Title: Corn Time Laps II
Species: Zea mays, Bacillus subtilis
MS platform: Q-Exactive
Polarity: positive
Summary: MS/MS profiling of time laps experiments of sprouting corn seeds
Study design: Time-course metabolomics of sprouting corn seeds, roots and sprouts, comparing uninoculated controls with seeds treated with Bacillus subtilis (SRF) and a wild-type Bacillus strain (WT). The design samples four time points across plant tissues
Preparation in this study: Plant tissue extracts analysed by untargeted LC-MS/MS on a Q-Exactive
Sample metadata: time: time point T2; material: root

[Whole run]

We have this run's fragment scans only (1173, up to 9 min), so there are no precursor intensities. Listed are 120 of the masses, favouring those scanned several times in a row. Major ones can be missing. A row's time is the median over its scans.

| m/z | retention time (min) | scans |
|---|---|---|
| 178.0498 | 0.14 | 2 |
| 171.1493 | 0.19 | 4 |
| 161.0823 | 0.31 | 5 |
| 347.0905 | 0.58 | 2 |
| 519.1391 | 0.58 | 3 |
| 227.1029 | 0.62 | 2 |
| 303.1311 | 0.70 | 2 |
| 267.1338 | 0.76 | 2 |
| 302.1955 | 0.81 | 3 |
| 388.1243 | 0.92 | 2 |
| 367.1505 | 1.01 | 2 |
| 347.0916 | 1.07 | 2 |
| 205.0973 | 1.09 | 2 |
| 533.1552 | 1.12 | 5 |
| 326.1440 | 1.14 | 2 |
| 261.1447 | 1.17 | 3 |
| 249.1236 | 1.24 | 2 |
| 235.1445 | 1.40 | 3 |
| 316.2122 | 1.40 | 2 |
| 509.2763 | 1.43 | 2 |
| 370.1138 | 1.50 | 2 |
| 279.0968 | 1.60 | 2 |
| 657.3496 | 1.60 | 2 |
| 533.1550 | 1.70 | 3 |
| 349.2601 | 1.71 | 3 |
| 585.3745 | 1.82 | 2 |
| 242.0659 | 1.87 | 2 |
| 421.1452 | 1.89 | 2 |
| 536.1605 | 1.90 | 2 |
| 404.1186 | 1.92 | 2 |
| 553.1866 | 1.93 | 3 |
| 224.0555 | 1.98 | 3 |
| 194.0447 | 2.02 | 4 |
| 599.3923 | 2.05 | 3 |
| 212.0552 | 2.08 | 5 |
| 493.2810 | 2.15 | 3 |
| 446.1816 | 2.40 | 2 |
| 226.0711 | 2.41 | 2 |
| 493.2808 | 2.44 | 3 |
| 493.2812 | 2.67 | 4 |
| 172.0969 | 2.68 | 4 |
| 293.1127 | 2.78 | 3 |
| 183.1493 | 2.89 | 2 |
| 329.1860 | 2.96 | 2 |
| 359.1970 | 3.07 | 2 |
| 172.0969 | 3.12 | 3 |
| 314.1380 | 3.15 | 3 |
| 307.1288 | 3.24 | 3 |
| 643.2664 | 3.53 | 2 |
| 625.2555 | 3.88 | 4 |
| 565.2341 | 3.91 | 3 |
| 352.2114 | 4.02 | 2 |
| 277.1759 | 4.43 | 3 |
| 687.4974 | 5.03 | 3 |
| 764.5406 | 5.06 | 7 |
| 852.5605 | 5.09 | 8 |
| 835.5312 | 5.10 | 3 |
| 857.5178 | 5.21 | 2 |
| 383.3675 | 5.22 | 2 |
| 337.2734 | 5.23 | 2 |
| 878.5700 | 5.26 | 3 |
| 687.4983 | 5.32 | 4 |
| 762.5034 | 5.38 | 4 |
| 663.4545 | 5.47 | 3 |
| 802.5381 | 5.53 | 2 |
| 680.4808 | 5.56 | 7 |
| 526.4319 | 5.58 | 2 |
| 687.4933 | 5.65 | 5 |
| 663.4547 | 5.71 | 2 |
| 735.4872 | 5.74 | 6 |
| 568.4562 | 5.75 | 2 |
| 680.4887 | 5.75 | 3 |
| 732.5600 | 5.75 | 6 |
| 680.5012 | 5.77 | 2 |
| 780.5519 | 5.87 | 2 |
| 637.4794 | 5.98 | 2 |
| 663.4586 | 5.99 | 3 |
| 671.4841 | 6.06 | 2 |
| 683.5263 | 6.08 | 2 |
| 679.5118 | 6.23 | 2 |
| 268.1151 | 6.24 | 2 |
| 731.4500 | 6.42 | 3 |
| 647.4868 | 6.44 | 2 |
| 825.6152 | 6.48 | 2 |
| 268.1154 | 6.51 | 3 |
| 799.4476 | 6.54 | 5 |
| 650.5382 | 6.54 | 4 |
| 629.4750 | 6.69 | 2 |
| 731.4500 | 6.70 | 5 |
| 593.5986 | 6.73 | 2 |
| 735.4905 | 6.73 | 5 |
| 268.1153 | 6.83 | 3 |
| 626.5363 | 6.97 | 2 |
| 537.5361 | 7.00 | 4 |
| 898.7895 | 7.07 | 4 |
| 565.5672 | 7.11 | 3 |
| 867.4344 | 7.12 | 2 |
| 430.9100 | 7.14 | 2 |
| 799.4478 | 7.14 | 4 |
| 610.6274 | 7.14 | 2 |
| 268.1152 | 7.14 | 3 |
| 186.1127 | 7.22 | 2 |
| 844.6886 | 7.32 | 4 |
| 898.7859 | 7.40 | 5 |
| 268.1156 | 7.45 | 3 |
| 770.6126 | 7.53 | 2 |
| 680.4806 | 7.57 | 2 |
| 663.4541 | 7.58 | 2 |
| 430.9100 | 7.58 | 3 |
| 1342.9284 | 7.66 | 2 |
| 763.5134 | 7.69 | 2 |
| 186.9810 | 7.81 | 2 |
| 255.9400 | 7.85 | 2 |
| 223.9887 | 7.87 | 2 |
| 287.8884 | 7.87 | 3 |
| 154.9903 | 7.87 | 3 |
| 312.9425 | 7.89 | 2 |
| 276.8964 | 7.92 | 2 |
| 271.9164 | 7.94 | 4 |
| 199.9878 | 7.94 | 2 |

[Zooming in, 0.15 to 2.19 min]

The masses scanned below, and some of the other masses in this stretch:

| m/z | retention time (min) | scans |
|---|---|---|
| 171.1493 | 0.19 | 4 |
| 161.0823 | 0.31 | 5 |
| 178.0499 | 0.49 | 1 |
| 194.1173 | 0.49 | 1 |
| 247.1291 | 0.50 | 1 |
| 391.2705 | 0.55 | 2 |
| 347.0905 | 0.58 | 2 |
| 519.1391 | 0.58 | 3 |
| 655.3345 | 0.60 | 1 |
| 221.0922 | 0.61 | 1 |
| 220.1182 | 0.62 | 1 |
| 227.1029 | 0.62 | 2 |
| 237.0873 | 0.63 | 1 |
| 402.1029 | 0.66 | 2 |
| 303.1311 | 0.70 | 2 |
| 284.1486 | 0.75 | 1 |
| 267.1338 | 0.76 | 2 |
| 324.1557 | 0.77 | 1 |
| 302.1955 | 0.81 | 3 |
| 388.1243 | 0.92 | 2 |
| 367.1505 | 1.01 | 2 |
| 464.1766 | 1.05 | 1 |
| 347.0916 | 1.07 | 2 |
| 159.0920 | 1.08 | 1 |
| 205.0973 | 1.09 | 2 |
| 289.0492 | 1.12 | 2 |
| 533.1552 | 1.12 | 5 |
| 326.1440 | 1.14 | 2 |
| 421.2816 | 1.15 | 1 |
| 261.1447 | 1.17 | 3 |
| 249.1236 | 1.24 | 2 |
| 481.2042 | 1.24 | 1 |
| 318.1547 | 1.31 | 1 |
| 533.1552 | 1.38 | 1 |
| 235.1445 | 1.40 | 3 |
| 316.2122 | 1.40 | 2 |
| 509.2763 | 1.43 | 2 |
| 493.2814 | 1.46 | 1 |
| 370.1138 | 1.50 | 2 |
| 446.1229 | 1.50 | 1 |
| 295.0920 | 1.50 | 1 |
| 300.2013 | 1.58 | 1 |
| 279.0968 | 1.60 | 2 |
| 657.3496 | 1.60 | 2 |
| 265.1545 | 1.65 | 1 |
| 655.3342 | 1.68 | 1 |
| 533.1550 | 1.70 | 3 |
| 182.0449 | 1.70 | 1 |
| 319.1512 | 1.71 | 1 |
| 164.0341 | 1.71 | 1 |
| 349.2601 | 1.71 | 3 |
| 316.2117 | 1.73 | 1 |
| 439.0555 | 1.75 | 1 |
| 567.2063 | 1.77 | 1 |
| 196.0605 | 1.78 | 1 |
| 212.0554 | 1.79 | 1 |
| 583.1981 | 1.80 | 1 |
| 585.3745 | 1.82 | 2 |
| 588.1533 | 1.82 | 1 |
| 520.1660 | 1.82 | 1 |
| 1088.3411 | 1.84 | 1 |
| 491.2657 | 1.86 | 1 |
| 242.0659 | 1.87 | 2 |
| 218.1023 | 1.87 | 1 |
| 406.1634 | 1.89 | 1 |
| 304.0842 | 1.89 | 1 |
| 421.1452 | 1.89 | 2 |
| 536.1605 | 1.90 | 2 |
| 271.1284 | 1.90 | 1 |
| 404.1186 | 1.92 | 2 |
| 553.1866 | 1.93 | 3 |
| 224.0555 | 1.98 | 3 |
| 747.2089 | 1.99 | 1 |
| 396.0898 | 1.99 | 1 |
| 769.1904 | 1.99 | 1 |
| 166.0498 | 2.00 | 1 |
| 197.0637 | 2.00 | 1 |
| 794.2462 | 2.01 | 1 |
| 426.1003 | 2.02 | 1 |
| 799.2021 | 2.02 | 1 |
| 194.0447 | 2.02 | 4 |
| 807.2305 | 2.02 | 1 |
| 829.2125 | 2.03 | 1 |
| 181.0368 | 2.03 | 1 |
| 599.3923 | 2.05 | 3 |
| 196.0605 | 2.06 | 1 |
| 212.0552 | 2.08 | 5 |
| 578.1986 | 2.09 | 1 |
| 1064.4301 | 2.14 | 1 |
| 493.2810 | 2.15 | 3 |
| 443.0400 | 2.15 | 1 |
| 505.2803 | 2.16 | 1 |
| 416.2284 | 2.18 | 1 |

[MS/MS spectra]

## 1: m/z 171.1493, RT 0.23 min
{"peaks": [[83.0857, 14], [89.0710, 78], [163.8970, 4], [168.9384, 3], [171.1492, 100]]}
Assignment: Likely formula C9H18N2O ([M+H]+, ion C9H19N2O+).
Fragment ions: 171.1492 = C9H19N2O+ precursor | 89.0710 = C3H9N2O+ (loss of C6H10) | 83.0857 = C6H11+ (loss of C3H8N2O)

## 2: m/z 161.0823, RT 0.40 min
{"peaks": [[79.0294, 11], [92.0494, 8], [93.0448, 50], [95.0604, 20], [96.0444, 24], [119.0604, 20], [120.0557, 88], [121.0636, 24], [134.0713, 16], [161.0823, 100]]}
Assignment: Composition C8H9N4+; not identified further.
Fragment ions: 161.0823 = C8H9N4+ precursor | 134.0713 = C7H8N3+ (loss of HCN) | 121.0636 = C6H7N3+• | 120.0557 = C6H6N3+ (loss of C2H3N) | 119.0604 = C7H7N2+ (loss of CH2N2) | 95.0604 = C5H7N2+ (loss of C3H2N2) | 93.0448 = C5H5N2+ (loss of C3H4N2) | 92.0494 = C6H6N+ (loss of C2H3N3) | 79.0294 = C4H3N2+ (loss of C4H6N2)

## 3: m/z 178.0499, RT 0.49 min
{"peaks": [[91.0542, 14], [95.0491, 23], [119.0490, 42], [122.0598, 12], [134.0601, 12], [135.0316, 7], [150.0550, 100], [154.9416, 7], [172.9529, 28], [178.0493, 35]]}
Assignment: Composition C9H8NO3+; not identified further.
Fragment ions: 178.0493 = C9H8NO3+ precursor | 150.0550 = C8H8NO2+ (loss of CO) | 134.0601 = C8H8NO+ (loss of CO2) | 122.0598 = C7H8NO+ (loss of C2O2) | 119.0490 = C8H7O+ (loss of CHNO2) | 95.0491 = C6H7O+ (loss of C3HNO2) | 91.0542 = C7H7+ (loss of C2HNO3)

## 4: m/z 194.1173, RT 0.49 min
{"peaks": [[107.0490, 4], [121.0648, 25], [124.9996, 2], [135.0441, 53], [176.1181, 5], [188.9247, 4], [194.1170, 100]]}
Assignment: Composition C11H16NO2+; not identified further.
Fragment ions: 194.1170 = C11H16NO2+ precursor | 135.0441 = C8H7O2+ (loss of C3H9N) | 121.0648 = C8H9O+ (loss of C3H7NO) | 107.0490 = C7H7O+ (loss of C4H9NO)

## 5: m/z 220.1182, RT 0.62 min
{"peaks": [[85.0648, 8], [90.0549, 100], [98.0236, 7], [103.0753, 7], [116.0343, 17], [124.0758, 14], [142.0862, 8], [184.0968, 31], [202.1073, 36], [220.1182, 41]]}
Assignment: Neutral formula C9H17NO5 ([M+H]+); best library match pantothenic acid, SMILES CC(C)(CO)C(O)C(=O)NCCC(=O)O. No standard was run, so an isomer is possible. Compound class: Organooxygen compounds.
Fragment ions: 220.1182 = C9H18NO5+ precursor | 202.1073 = C9H16NO4+ (loss of H2O) | 184.0968 = C9H14NO3+ (loss of 2 H2O) | 142.0862 = C7H12NO2+ (loss of C2H6O3) | 124.0758 = C7H10NO+ | 116.0343 = C4H6NO3+ from *C(=O)NCCC(=O)O | 103.0753 = C5H11O2+ from *C(O)C(C)(C)CO | 98.0236 = C4H4NO2+ | 90.0549 = C3H8NO2+ | 85.0648 = C5H9O+

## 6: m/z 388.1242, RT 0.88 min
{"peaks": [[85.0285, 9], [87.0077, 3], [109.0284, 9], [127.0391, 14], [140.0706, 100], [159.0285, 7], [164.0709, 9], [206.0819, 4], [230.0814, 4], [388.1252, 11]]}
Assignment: Likely formula C16H21NO10 ([M+H]+, ion C16H22NO10+).
Fragment ions: 388.1252 = C16H22NO10+ precursor | 206.0819 = C11H12NO3+ | 164.0709 = C9H10NO2+ | 159.0285 = C6H7O5+ | 140.0706 = C7H10NO2+ | 127.0391 = C6H7O3+ | 109.0284 = C6H5O2+ | 85.0285 = C4H5O2+

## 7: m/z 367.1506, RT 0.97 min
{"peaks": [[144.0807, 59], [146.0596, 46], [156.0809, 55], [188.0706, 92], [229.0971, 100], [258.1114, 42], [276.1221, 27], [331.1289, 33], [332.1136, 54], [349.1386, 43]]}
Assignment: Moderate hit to 1-beta-D-Glucopyranosyl-L-tryptophan, NC(Cc1cn(C2OC(CO)C(O)C(O)C2O)c2ccccc12)C(=O)O; C17H22N2O7 as [M+H]+. The formula is firmer than the structure. (Nucleoside and nucleotide analogues).
Fragment ions: 332.1136 = C17H18NO6+ (loss of H2O + NH3) | 276.1221 = C15H18NO4+ (loss of C2H5NO3) | 258.1114 = C15H16NO3+ | 229.0971 = C13H13N2O2+ | 188.0706 = C11H10NO2+ | 156.0809 = C11H10N+ | 146.0596 = C9H8NO+ | 144.0807 = C10H10N+

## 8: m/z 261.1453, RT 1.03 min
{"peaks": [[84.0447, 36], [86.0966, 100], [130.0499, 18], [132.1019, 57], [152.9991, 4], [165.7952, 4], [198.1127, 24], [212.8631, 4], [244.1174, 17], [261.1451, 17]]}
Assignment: [M+H]+ of gamma-Glutamylleucine (C11H20N2O5); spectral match. CC(C)CC(NC(=O)CCC(N)C(=O)O)C(=O)O Stereochemistry is not determined. Class: Organic acids and derivatives > Carboxylic acids and derivatives.
Fragment ions: 261.1451 = C11H21N2O5+ precursor | 244.1174 = C11H18NO5+ (loss of NH3) | 198.1127 = C10H16NO3+ (loss of CH5NO2) | 132.1019 = C6H14NO2+ | 130.0499 = C5H8NO3+ | 86.0966 = C5H12N+ | 84.0447 = C4H6NO+

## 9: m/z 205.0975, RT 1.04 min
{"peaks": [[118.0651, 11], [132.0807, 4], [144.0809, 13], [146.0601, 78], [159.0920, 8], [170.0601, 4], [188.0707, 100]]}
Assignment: Level 2: Tryptophan | C11H12N2O2 | [M+H]+ | c1ccc2[nH]cc(CC(N)C(=O)O)c2c1 The isomer O=C(O)CNCc1c[nH]c2ccccc12 fits about as well. Class: Indoles and derivatives.
Fragment ions: 188.0707 = C11H10NO2+ (loss of NH3) | 170.0601 = C11H8NO+ (loss of H2O + NH3) | 159.0920 = C10H11N2+ (loss of CH2O2) | 146.0601 = C9H8NO+ (loss of C2H5NO) | 144.0809 = C10H10N+ (loss of CH3NO2) | 132.0807 = C9H10N+ (loss of C2H3NO2) | 118.0651 = C8H8N+ (loss of C3H5NO2)

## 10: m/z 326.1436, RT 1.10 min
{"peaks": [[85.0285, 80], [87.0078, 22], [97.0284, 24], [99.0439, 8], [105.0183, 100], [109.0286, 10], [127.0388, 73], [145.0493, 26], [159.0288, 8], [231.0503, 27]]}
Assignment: Likely formula C12H20O9 ([M+NH4]+, ion C12H24NO9+). Likely class: Organooxygen compounds.
Fragment ions: 231.0503 = C9H11O7+ | 159.0288 = C6H7O5+ | 145.0493 = C6H9O4+ | 127.0388 = C6H7O3+ | 109.0286 = C6H5O2+ | 105.0183 = C3H5O4+ | 99.0439 = C5H7O2+ | 97.0284 = C5H5O2+ | 87.0078 = C3H3O3+ | 85.0285 = C4H5O2+
Candidates for C12H20O9 [M+NH4]+, with the chance of each: CC(C)OC1OC(COC(=O)CC(=O)O)C(O)C(O)C1O (in silico): 0.15 | CCCOC1OC(COC(=O)CC(=O)O)C(O)C(O)C1O (in silico): 0.07 | not listed: 0.78

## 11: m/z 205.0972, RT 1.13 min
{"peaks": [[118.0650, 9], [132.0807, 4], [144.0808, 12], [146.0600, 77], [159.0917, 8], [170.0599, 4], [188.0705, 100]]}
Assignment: [M+H]+ of Tryptophan (C11H12N2O2); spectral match. c1cccc2c(CC(N)C(=O)O)c[nH]c12 The spectrum does not separate it from O=C(O)CNCc1c[nH]c2ccccc12. Belongs to Indoles and derivatives.
Fragment ions: 188.0705 = C11H10NO2+ (loss of NH3) | 170.0599 = C11H8NO+ (loss of H2O + NH3) | 159.0917 = C10H11N2+ (loss of CH2O2) | 146.0600 = C9H8NO+ (loss of C2H5NO) | 144.0808 = C10H10N+ (loss of CH3NO2) | 132.0807 = C9H10N+ (loss of C2H3NO2) | 118.0650 = C8H8N+ (loss of C3H5NO2)

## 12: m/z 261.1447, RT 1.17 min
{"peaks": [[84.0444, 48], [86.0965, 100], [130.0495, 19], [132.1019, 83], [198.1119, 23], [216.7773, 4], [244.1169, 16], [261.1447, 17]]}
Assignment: Putatively gamma-Glutamylleucine (C11H20N2O5, [M+H]+): CC(C)CC(NC(=O)CCC(N)C(=O)O)C(=O)O Stereochemistry is not determined. Compound class: Carboxylic acids and derivatives.
Fragment ions: 261.1447 = C11H21N2O5+ precursor | 244.1169 = C11H18NO5+ (loss of NH3) | 198.1119 = C10H16NO3+ (loss of CH5NO2) | 132.1019 = C6H14NO2+ | 130.0495 = C5H8NO3+ | 86.0965 = C5H12N+ | 84.0444 = C4H6NO+

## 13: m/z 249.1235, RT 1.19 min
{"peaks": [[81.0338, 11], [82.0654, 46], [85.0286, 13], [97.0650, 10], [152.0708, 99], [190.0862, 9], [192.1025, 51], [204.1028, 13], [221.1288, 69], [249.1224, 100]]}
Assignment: Likely formula C13H16N2O3 ([M+H]+, ion C13H17N2O3+).
Fragment ions: 249.1224 = C13H17N2O3+ precursor | 221.1288 = C12H17N2O2+ (loss of CO) | 204.1028 = C12H14NO2+ (loss of CH3NO) | 192.1025 = C11H14NO2+ (loss of C2H3NO) | 190.0862 = C11H12NO2+ (loss of C2H5NO) | 152.0708 = C8H10NO2+ (loss of C5H7NO) | 97.0650 = C6H9O+ | 85.0286 = C4H5O2+ | 82.0654 = C5H8N+ | 81.0338 = C5H5O+

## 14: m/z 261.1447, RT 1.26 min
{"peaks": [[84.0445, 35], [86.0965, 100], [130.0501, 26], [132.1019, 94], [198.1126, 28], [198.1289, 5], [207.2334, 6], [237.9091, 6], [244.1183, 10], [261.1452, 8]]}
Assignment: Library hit: gamma-Glutamylleucine; C11H20N2O5; [M+H]+; CC(C)CC(NC(=O)CCC(N)C(=O)O)C(=O)O. No standard was run, so an isomer is possible. (Organic acids and derivatives / Carboxylic acids and derivatives).
Fragment ions: 261.1452 = C11H21N2O5+ precursor | 244.1183 = C11H18NO5+ (loss of NH3) | 198.1126 = C10H16NO3+ (loss of CH5NO2) | 132.1019 = C6H14NO2+ | 130.0501 = C5H8NO3+ | 86.0965 = C5H12N+ | 84.0445 = C4H6NO+

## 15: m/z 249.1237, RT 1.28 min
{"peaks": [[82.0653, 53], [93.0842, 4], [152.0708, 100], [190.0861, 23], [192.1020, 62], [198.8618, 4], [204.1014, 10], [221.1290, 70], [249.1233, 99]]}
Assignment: Likely formula C13H16N2O3 ([M+H]+, ion C13H17N2O3+).
Fragment ions: 249.1233 = C13H17N2O3+ precursor | 221.1290 = C12H17N2O2+ (loss of CO) | 204.1014 = C12H14NO2+ (loss of CH3NO) | 192.1020 = C11H14NO2+ (loss of C2H3NO) | 190.0861 = C11H12NO2+ (loss of C2H5NO) | 152.0708 = C8H10NO2+ (loss of C5H7NO) | 82.0653 = C5H8N+

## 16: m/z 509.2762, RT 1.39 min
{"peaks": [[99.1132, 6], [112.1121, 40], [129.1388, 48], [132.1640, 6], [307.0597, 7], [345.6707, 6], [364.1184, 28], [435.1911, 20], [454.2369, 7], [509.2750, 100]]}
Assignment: Likely formula C28H36N4O5 ([M+H]+, ion C28H37N4O5+).
Fragment ions: 509.2750 = C28H37N4O5+ precursor | 454.2369 = C28H30N4O2+• | 435.1911 = C25H27N2O5+ (loss of C3H10N2) | 364.1184 = C21H18NO5+ | 307.0597 = C18H11O5+ | 129.1388 = C7H17N2+ | 112.1121 = C7H14N+

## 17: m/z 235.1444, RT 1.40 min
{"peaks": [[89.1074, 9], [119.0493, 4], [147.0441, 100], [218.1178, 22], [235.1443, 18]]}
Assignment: Level 3: C13H18N2O2 | [M+H]+ | Coumaroyl putrescin or isomer | NCCCCNC(=O)C=Cc1ccc(O)cc1. Class: Phenylpropanoids and polyketides > Cinnamic acids and derivatives.
Fragment ions: 235.1443 = C13H19N2O2+ precursor | 218.1178 = C13H16NO2+ (loss of NH3) | 147.0441 = C9H7O2+ (loss of C4H12N2) | 119.0493 = C8H7O+ | 89.1074 = C4H13N2+

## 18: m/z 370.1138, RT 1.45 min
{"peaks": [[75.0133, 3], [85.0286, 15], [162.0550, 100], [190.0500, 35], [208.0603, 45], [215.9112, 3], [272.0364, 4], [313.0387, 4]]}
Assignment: Composition C16H20NO9+; not identified further.
Fragment ions: 208.0603 = C10H10NO4+ | 190.0500 = C10H8NO3+ | 162.0550 = C9H8NO2+ | 85.0286 = C4H5O2+

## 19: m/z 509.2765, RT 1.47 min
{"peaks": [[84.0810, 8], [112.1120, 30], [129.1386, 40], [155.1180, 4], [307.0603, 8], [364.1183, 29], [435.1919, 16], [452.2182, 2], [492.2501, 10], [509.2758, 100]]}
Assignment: Likely formula C28H36N4O5 ([M+H]+, ion C28H37N4O5+).
Fragment ions: 509.2758 = C28H37N4O5+ precursor | 492.2501 = C28H34N3O5+ (loss of NH3) | 435.1919 = C25H27N2O5+ (loss of C3H10N2) | 364.1183 = C21H18NO5+ | 307.0603 = C18H11O5+ | 155.1180 = C8H15N2O+ | 129.1386 = C7H17N2+ | 112.1120 = C7H14N+ | 84.0810 = C5H10N+

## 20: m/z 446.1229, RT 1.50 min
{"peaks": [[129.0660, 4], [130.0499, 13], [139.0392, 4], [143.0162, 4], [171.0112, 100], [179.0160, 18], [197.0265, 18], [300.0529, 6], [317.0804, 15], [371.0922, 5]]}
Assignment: Likely formula C17H23N3O9S ([M+H]+, ion C17H24N3O9S+). Likely class: Carboxylic acids and derivatives.
Fragment ions: 371.0922 = C15H19N2O7S+ (loss of C2H5NO2) | 317.0804 = C12H17N2O6S+ | 300.0529 = C12H14NO6S+ | 197.0265 = C9H9O3S+ | 179.0160 = C9H7O2S+ | 171.0112 = C7H7O3S+ | 130.0499 = C5H8NO3+ | 129.0660 = C5H9N2O2+
Candidates for C17H23N3O9S [M+H]+, with the chance of each: COc1cc(O)cc(SCC(NC(=O)CCC(N)C(=O)O)C(=O)NCC(=O)O)c1O: 0.07 | Cc1c(O)cc(O)c(O)c1SCC(NC(=O)CCC(N)C(=O)O)C(=O)NCC(=O)O (in silico): 0.04 | Cc1cc(O)c(O)c(O)c1SCC(NC(=O)CCC(N)C(=O)O)C(=O)NCC(=O)O (in silico): 0.04 | Cc1c(SCC(NC(=O)CCC(N)C(=O)O)C(=O)NCC(=O)O)cc(O)c(O)c1O (in silico): 0.03 | not listed: 0.82

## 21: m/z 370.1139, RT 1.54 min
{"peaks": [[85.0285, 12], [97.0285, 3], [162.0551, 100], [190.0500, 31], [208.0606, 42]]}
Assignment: Best ion formula, uncertain: C16H20NO9+.
Fragment ions: 208.0606 = C10H10NO4+ | 190.0500 = C10H8NO3+ | 162.0551 = C9H8NO2+ | 85.0285 = C4H5O2+

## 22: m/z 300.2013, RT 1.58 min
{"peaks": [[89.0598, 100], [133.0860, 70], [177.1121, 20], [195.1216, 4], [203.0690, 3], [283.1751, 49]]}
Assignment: Best structure, with high confidence: Hexaethylene glycol, OCCOCCOCCOCCOCCOCCO (C12H26O7, [M+NH4]+). Likely class: Organooxygen compounds.
Fragment ions: 283.1751 = C12H27O7+ (loss of NH3) | 133.0860 = C6H13O3+ from *CCOCCOCCO | 89.0598 = C4H9O2+ from *CCOCCO
Candidates for C12H26O7 [M+NH4]+, with the chance of each: Hexaethylene glycol, OCCOCCOCCOCCOCCOCCO: 0.94 | not listed: 0.06

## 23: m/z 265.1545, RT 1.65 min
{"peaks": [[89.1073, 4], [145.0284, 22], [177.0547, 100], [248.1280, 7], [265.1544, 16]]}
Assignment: Best structure, with high confidence: Feruloylputrescine, COc1cc(C=CC(=O)NCCCCN)ccc1O (C14H20N2O3, [M+H]+). Likely class: Cinnamic acids and derivatives.
Fragment ions: 265.1544 = C14H21N2O3+ precursor | 248.1280 = C14H18NO3+ (loss of NH3) | 177.0547 = C10H9O3+ feruloyl acylium | 145.0284 = C9H5O2+
Candidates for C14H20N2O3 [M+H]+, with the chance of each: Feruloylputrescine, COc1cc(C=CC(=O)NCCCCN)ccc1O: 0.99 | not listed: 0.01

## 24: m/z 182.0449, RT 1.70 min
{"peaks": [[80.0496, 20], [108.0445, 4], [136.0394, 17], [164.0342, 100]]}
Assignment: Likely formula C8H7NO4 ([M+H]+, ion C8H8NO4+).
Fragment ions: 164.0342 = C8H6NO3+ (loss of H2O) | 136.0394 = C7H6NO2+ (loss of CH2O2) | 80.0496 = C5H6N+
Candidates for C8H7NO4 [M+H]+, with the chance of each: 4-aminophthalic acid, Nc1ccc(C(=O)O)c(C(=O)O)c1: 0.15 | DIBOA, O=C1C(O)Oc2ccccc2N1O: 0.14 | not listed: 0.71

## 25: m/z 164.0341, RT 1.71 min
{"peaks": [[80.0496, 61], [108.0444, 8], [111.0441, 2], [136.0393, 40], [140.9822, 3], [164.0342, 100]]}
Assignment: Elutes with scan 24, and together they fit one molecule, C8H7NO4, as [M+H]+ there and [M+H-H2O]+ here. The ion is then C8H6NO3+.
Fragment ions: 164.0342 = C8H6NO3+ precursor | 136.0393 = C7H6NO2+ (loss of CO) | 108.0444 = C6H6NO+ (loss of C2O2) | 80.0496 = C5H6N+ (loss of C3O3)

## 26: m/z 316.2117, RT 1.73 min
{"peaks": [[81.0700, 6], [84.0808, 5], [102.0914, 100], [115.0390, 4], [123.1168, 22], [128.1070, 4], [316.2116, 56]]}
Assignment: Likely formula C16H29NO5 ([M+H]+, ion C16H30NO5+). Likely class: Fatty Acyls.
Fragment ions: 316.2116 = C16H30NO5+ precursor | 123.1168 = C9H15+ | 115.0390 = C5H7O3+ | 102.0914 = C5H12NO+ | 84.0808 = C5H10N+ | 81.0700 = C6H9+
Candidates for C16H29NO5 [M+H]+, with the chance of each: COC(=O)CCC(=O)OCCN1C(C)(C)CC(O)CC1(C)C: 0.11 | CC1(C)CC(OC(=O)CCCC(=O)O)CC(C)(C)N1CCO (in silico): 0.03 | COC(=O)CCC(=O)OC1CC(C)(C)N(CCO)C(C)(C)C1 (in silico): 0.03 | not listed: 0.83

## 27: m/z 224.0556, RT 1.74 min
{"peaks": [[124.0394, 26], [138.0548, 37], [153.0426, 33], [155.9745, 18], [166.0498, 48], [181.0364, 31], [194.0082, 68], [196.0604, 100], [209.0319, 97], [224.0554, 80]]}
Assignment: Best ion formula, uncertain: C10H10NO5+.
Fragment ions: 224.0554 = C10H10NO5+ precursor | 209.0319 = C9H7NO5+• | 196.0604 = C9H10NO4+ (loss of CO) | 181.0364 = C8H7NO4+• | 166.0498 = C8H8NO3+ (loss of C2H2O2) | 153.0426 = C7H7NO3+• | 138.0548 = C7H8NO2+ (loss of C3H2O3) | 124.0394 = C6H6NO2+

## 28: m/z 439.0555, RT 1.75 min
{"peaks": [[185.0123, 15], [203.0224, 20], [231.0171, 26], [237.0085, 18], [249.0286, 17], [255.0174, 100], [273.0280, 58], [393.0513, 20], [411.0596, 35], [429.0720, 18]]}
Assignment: Reads as metal adduct ion.

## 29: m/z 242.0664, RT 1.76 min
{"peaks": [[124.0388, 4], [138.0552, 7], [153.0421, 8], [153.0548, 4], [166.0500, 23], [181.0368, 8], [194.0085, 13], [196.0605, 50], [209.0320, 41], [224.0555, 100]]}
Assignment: Best ion formula, uncertain: C10H12NO6+.
Fragment ions: 224.0555 = C10H10NO5+ (loss of H2O) | 209.0320 = C9H7NO5+• | 196.0605 = C9H10NO4+ (loss of CH2O2) | 166.0500 = C8H8NO3+ (loss of C2H4O3) | 138.0552 = C7H8NO2+ | 124.0388 = C6H6NO2+

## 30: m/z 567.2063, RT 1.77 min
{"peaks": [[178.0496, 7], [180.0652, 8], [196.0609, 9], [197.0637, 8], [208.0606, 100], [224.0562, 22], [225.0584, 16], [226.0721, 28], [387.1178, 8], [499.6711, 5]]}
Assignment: Likely formula C22H31NO15 ([M+NH4]+, ion C22H35N2O15+).
Fragment ions: 387.1178 = C19H19N2O7+ | 226.0721 = C10H12NO5+ | 224.0562 = C10H10NO5+ | 208.0606 = C10H10NO4+ | 196.0609 = C9H10NO4+ | 180.0652 = C9H10NO3+ | 178.0496 = C9H8NO3+
Candidates for C22H31NO15 [M+NH4]+, with the chance of each: COc1ccc2c(c1)OC(OC1OC(CO)C(O)C(OC3OC(CO)C(O)C(O)C3O)C1O)C(=O)N2OC (in silico): 0.11 | not listed: 0.89

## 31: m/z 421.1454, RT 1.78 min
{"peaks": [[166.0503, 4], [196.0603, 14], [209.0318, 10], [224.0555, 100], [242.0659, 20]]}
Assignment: Likely formula C16H21NO11 ([M+NH4]+, ion C16H25N2O11+).
Fragment ions: 242.0659 = C10H12NO6+ | 224.0555 = C10H10NO5+ | 196.0603 = C9H10NO4+

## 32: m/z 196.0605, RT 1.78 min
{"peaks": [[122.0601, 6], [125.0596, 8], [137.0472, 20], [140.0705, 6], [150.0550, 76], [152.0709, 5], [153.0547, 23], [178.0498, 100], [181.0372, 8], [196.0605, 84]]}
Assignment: Composition C9H10NO4+; not identified further.
Fragment ions: 196.0605 = C9H10NO4+ precursor | 178.0498 = C9H8NO3+ (loss of H2O) | 153.0547 = C8H9O3+ (loss of HNCO) | 152.0709 = C8H10NO2+ (loss of CO2) | 150.0550 = C8H8NO2+ (loss of CH2O2) | 140.0705 = C7H10NO2+ (loss of C2O2) | 137.0472 = C7H7NO2+• | 125.0596 = C7H9O2+ (loss of C2HNO2) | 122.0601 = C7H8NO+ (loss of C2H2O3)

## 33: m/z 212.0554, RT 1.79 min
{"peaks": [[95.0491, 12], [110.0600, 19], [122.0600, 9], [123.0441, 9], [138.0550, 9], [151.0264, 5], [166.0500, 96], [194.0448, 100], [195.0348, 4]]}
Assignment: Composition C9H10NO5+; not identified further. Likely class: Benzoxazines.
Fragment ions: 194.0448 = C9H8NO4+ (loss of H2O) | 166.0500 = C8H8NO3+ (loss of CH2O2) | 138.0550 = C7H8NO2+ (loss of C2H2O3) | 123.0441 = C7H7O2+ (loss of C2H3NO3) | 122.0600 = C7H8NO+ (loss of C2H2O4) | 110.0600 = C6H8NO+ | 95.0491 = C6H7O+

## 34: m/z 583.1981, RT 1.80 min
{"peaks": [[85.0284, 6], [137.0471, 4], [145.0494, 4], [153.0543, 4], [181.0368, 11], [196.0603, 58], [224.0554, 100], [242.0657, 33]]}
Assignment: Likely formula C22H31NO16 ([M+NH4]+, ion C22H35N2O16+).
Fragment ions: 242.0657 = C10H12NO6+ | 224.0554 = C10H10NO5+ | 196.0603 = C9H10NO4+ | 181.0368 = C8H7NO4+• | 153.0543 = C8H9O3+ | 85.0284 = C4H5O2+

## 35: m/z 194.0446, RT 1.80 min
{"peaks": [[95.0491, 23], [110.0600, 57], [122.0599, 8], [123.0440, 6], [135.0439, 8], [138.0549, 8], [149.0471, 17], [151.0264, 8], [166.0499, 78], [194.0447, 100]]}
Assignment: Composition C9H8NO4+; not identified further. Possibly formed in the source.
Fragment ions: 194.0447 = C9H8NO4+ precursor | 166.0499 = C8H8NO3+ (loss of CO) | 149.0471 = C8H7NO2+• | 138.0549 = C7H8NO2+ (loss of C2O2) | 135.0439 = C8H7O2+ (loss of CHNO2) | 123.0440 = C7H7O2+ (loss of C2HNO2) | 122.0599 = C7H8NO+ (loss of C2O3) | 110.0600 = C6H8NO+ (loss of C3O3) | 95.0491 = C6H7O+ (loss of C3HNO3)

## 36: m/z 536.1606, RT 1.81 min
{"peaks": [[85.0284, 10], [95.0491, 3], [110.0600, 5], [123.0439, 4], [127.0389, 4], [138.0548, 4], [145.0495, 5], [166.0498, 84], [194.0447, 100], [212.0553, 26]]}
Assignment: Composition C21H30NO15+; not identified further. Likely class: Benzoxazines.
Fragment ions: 212.0553 = C9H10NO5+ | 194.0447 = C9H8NO4+ | 166.0498 = C8H8NO3+ | 145.0495 = C6H9O4+ | 138.0548 = C7H8NO2+ | 110.0600 = C6H8NO+ | 85.0284 = C4H5O2+

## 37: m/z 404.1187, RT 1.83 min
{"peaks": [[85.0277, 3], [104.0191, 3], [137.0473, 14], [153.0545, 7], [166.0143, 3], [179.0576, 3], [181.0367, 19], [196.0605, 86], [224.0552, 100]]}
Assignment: Appears at about the same time as scan 31, and together they fit one molecule, C16H21NO11, as [M+NH4]+ there and [M+H]+ here. The ion is then C16H22NO11+.
Fragment ions: 224.0552 = C10H10NO5+ | 196.0605 = C9H10NO4+ | 181.0367 = C8H7NO4+• | 153.0545 = C8H9O3+ | 137.0473 = C7H7NO2+•

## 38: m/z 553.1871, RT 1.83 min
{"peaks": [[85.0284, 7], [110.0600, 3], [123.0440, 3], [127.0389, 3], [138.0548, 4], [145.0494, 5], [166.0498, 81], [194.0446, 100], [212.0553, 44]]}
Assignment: Tentatively DIBOA dihexose, COc1ccc2c(c1)OC(OC1OC(CO)C(O)C(OC3OC(CO)C(O)C(O)C3O)C1O)C(=O)N2O or a related isomer (C21H29NO15, [M+NH4]+). Likely class: Benzoxazines.
Fragment ions: 212.0553 = C9H10NO5+ | 194.0446 = C9H8NO4+ | 166.0498 = C8H8NO3+ | 145.0494 = C6H9O4+ | 85.0284 = C4H5O2+
Candidates for C21H29NO15 [M+NH4]+, with the chance of each: DIBOA dihexose, COc1ccc2c(c1)OC(OC1OC(CO)C(O)C(OC3OC(CO)C(O)C(O)C3O)C1O)C(=O)N2O: 0.26 | COc1ccc2c(c1)OC(OC1OC(CO)C(O)C(O)C1O)C(=O)N2OC1OC(CO)C(O)C(O)C1O: 0.13 | COc1ccc2c(c1)OC(OC1OC(COC3OC(CO)C(O)C(O)C3O)C(O)C(O)C1O)C(=O)N2O (in silico): 0.05 | COc1ccc2c(c1)OC(OC1OC(CO)C(OC3OC(CO)C(O)C(O)C3O)C(O)C1O)C(=O)N2O (in silico): 0.03 | DIMBOA + O-Hex-Hex, COc1ccc2c(c1)OC(OC1OC(CO)C(O)C(O)C1OC1OC(CO)C(O)C(O)C1O)C(=O)N2O (in silico): 0.03 | not listed: 0.50

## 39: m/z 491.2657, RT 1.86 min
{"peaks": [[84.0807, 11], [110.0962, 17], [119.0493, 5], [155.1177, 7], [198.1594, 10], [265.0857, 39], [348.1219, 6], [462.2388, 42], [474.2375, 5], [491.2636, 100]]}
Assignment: Likely formula C28H34N4O4 ([M+H]+, ion C28H35N4O4+).
Fragment ions: 491.2636 = C28H35N4O4+ precursor | 474.2375 = C28H32N3O4+ (loss of NH3) | 462.2388 = C27H32N3O4+ (loss of CH3N) | 265.0857 = C17H13O3+ | 198.1594 = C10H20N3O+ | 155.1177 = C8H15N2O+ | 119.0493 = C8H7O+ | 110.0962 = C7H12N+ | 84.0807 = C5H10N+

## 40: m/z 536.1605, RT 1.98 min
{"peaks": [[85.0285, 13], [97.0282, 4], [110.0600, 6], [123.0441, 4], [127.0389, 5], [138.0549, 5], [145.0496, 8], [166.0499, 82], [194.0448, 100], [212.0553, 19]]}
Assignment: Elutes with scan 38, and the two masses fit one molecule, C21H29NO15, as [M+NH4]+ there and [M+H]+ here. That would make the ion C21H30NO15+.
Fragment ions: 212.0553 = C9H10NO5+ | 194.0448 = C9H8NO4+ | 166.0499 = C8H8NO3+ | 145.0496 = C6H9O4+ | 138.0549 = C7H8NO2+ | 127.0389 = C6H7O3+ | 110.0600 = C6H8NO+ | 85.0285 = C4H5O2+

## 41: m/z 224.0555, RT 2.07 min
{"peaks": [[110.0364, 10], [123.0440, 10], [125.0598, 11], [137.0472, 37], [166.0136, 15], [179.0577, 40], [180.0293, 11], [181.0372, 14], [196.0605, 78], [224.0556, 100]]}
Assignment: Composition C10H10NO5+; not identified further. Possibly formed in the source.
Fragment ions: 224.0556 = C10H10NO5+ precursor | 196.0605 = C9H10NO4+ (loss of CO) | 181.0372 = C8H7NO4+• | 180.0293 = C8H6NO4+ (loss of C2H4O) | 179.0577 = C9H9NO3+• | 166.0136 = C7H4NO4+ (loss of C3H6O) | 137.0472 = C7H7NO2+• | 125.0598 = C7H9O2+ (loss of C3HNO3) | 123.0440 = C7H7O2+ | 110.0364 = C6H6O2+•

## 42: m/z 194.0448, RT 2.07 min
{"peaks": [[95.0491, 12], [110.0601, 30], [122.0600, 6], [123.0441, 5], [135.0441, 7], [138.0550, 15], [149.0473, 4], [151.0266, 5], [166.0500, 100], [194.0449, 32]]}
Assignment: Composition C9H8NO4+; not identified further.
Fragment ions: 194.0449 = C9H8NO4+ precursor | 166.0500 = C8H8NO3+ (loss of CO) | 138.0550 = C7H8NO2+ (loss of C2O2) | 135.0441 = C8H7O2+ (loss of CHNO2) | 123.0441 = C7H7O2+ (loss of C2HNO2) | 122.0600 = C7H8NO+ (loss of C2O3) | 110.0601 = C6H8NO+ (loss of C3O3) | 95.0491 = C6H7O+ (loss of C3HNO3)

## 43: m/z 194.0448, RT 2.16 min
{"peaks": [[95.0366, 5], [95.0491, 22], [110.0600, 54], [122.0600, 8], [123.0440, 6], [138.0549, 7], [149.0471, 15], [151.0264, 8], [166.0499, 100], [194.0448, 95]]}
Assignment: Composition C9H8NO4+; not identified further.
Fragment ions: 194.0448 = C9H8NO4+ precursor | 166.0499 = C8H8NO3+ (loss of CO) | 149.0471 = C8H7NO2+• | 138.0549 = C7H8NO2+ (loss of C2O2) | 123.0440 = C7H7O2+ (loss of C2HNO2) | 122.0600 = C7H8NO+ (loss of C2O3) | 110.0600 = C6H8NO+ (loss of C3O3) | 95.0491 = C6H7O+ (loss of C3HNO3)

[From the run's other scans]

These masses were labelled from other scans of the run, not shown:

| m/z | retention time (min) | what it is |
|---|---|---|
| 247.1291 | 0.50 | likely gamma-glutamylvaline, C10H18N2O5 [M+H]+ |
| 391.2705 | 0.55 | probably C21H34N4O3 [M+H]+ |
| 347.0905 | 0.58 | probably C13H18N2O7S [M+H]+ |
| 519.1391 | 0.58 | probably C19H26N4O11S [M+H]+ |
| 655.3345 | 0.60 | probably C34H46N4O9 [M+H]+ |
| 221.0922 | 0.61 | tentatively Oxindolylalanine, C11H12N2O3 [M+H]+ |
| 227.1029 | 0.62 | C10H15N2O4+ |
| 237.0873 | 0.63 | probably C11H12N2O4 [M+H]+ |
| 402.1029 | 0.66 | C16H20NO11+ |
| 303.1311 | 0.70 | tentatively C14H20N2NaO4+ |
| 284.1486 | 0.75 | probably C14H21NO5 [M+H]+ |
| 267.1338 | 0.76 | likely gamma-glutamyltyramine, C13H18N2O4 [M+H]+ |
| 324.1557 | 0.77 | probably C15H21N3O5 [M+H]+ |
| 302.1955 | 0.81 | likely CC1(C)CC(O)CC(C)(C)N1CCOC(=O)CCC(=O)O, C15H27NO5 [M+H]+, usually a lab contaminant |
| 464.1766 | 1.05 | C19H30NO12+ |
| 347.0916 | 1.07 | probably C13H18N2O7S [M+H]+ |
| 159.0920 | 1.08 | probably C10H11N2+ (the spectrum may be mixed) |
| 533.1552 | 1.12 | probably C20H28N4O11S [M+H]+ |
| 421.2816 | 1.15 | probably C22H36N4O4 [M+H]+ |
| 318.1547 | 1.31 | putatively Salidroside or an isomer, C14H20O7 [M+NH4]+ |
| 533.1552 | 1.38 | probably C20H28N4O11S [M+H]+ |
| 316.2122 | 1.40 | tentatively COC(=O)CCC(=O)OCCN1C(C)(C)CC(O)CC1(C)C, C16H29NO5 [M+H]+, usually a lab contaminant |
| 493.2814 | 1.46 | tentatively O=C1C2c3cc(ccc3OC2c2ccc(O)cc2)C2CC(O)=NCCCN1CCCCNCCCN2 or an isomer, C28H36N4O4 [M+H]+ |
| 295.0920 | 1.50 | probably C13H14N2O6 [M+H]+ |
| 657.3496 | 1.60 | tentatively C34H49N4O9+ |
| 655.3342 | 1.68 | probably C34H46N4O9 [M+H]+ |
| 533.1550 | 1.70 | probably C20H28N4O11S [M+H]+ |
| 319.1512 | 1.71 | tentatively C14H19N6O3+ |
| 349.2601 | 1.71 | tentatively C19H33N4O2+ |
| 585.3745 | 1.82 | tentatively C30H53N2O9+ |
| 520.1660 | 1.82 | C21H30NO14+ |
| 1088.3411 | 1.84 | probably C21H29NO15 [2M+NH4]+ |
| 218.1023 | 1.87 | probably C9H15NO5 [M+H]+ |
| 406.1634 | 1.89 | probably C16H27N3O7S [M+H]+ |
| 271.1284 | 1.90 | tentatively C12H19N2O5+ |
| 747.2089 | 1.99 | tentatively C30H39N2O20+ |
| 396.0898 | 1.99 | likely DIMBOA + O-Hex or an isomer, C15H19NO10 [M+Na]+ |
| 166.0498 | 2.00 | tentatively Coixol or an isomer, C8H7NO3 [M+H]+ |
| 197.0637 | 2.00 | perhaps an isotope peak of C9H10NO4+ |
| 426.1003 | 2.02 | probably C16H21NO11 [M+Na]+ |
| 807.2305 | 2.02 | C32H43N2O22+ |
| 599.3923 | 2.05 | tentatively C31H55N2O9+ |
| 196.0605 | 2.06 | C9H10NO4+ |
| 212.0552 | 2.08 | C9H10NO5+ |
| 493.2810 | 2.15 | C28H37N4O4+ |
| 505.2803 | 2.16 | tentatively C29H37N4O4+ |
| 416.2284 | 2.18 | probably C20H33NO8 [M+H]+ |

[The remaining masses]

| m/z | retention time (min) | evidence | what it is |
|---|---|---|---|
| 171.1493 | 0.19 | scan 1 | probably C9H18N2O [M+H]+ |
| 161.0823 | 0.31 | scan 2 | C8H9N4+ |
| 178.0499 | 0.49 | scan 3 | C9H8NO3+ |
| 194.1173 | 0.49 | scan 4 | C11H16NO2+ |
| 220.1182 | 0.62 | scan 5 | putatively pantothenic acid, C9H17NO5 [M+H]+ |
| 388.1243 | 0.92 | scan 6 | probably C16H21NO10 [M+H]+ |
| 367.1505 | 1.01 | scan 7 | tentatively 1-beta-D-Glucopyranosyl-L-tryptophan or an isomer, C17H22N2O7 [M+H]+ |
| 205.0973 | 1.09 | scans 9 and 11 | putatively Tryptophan or an isomer, C11H12N2O2 [M+H]+ |
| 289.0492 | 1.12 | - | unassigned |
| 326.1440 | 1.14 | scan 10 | probably C12H20O9 [M+NH4]+ |
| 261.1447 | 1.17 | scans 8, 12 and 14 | putatively gamma-Glutamylleucine or an isomer, C11H20N2O5 [M+H]+ |
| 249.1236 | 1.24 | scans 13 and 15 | probably C13H16N2O3 [M+H]+ |
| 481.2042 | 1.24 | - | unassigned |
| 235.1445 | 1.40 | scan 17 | tentatively Coumaroyl putrescin or an isomer, C13H18N2O2 [M+H]+ |
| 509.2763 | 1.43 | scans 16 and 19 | probably C28H36N4O5 [M+H]+ |
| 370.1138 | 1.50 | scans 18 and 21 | C16H20NO9+ |
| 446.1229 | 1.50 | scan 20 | probably C17H23N3O9S [M+H]+ |
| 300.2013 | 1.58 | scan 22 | Hexaethylene glycol, C12H26O7 [M+NH4]+, usually a lab contaminant |
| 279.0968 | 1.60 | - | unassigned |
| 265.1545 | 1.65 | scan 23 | Feruloylputrescine, C14H20N2O3 [M+H]+ |
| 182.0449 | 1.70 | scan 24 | probably C8H7NO4 [M+H]+ |
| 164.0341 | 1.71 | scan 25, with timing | probably [M+H-H2O]+ of the molecule that gives 182.0449 (C8H7NO4) |
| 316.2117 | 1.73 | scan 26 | probably C16H29NO5 [M+H]+ |
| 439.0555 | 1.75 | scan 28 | probably a metal adduct ion |
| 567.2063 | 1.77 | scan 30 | probably C22H31NO15 [M+NH4]+ |
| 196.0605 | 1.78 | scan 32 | C9H10NO4+ |
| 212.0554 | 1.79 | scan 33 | C9H10NO5+ |
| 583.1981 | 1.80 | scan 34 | probably C22H31NO16 [M+NH4]+ |
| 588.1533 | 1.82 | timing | probably [M+Na]+ of the molecule that gives 583.1981 (C22H31NO16) |
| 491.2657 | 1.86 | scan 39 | probably C28H34N4O4 [M+H]+ |
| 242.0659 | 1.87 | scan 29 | tentatively C10H12NO6+ |
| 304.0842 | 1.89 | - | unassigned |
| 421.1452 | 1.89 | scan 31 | probably C16H21NO11 [M+NH4]+ |
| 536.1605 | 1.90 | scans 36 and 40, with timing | probably [M+H]+ of the molecule that gives 553.1866 (tentatively DIBOA dihexose or an isomer) |
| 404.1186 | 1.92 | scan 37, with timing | probably [M+H]+ of the molecule that gives 421.1452 (C16H21NO11) |
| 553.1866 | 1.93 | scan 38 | tentatively DIBOA dihexose or an isomer, C21H29NO15 [M+NH4]+ |
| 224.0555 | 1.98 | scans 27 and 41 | tentatively C10H10NO5+ |
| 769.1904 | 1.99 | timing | probably [2M+Na]+ of the molecule that gives 396.0898 (likely DIMBOA + O-Hex or an isomer) |
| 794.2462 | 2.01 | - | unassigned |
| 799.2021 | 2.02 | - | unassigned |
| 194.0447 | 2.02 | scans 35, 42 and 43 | C9H8NO4+ |
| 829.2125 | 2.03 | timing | probably [2M+Na]+ of the molecule that gives 426.1003 (C16H21NO11) |
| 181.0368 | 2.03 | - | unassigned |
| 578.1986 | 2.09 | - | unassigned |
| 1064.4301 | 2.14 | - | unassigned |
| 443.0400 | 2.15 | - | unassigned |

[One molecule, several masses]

- At 1.70 min, 2 masses probably come from one molecule, C8H7NO4: 182.0449 [M+H]+ and 164.0341 [M+H-H2O]+.
- At 1.80 min, 2 masses probably come from one molecule, C22H31NO16: 583.1981 [M+NH4]+ and 588.1533 [M+Na]+.
- At 1.89 min, 2 masses probably come from one molecule, C16H21NO11: 421.1452 [M+NH4]+ and 404.1186 [M+H]+.
- At 1.93 min, 2 masses probably come from one molecule, tentatively DIBOA dihexose or an isomer (C21H29NO15): 553.1866 [M+NH4]+ and 536.1605 [M+H]+.
- At 1.99 min, 2 masses probably come from one molecule, likely DIMBOA + O-Hex or an isomer (C15H19NO10): 396.0898 [M+Na]+ and 769.1904 [2M+Na]+.
- At 2.02 min, 2 masses probably come from one molecule, C16H21NO11: 426.1003 [M+Na]+ and 829.2125 [2M+Na]+.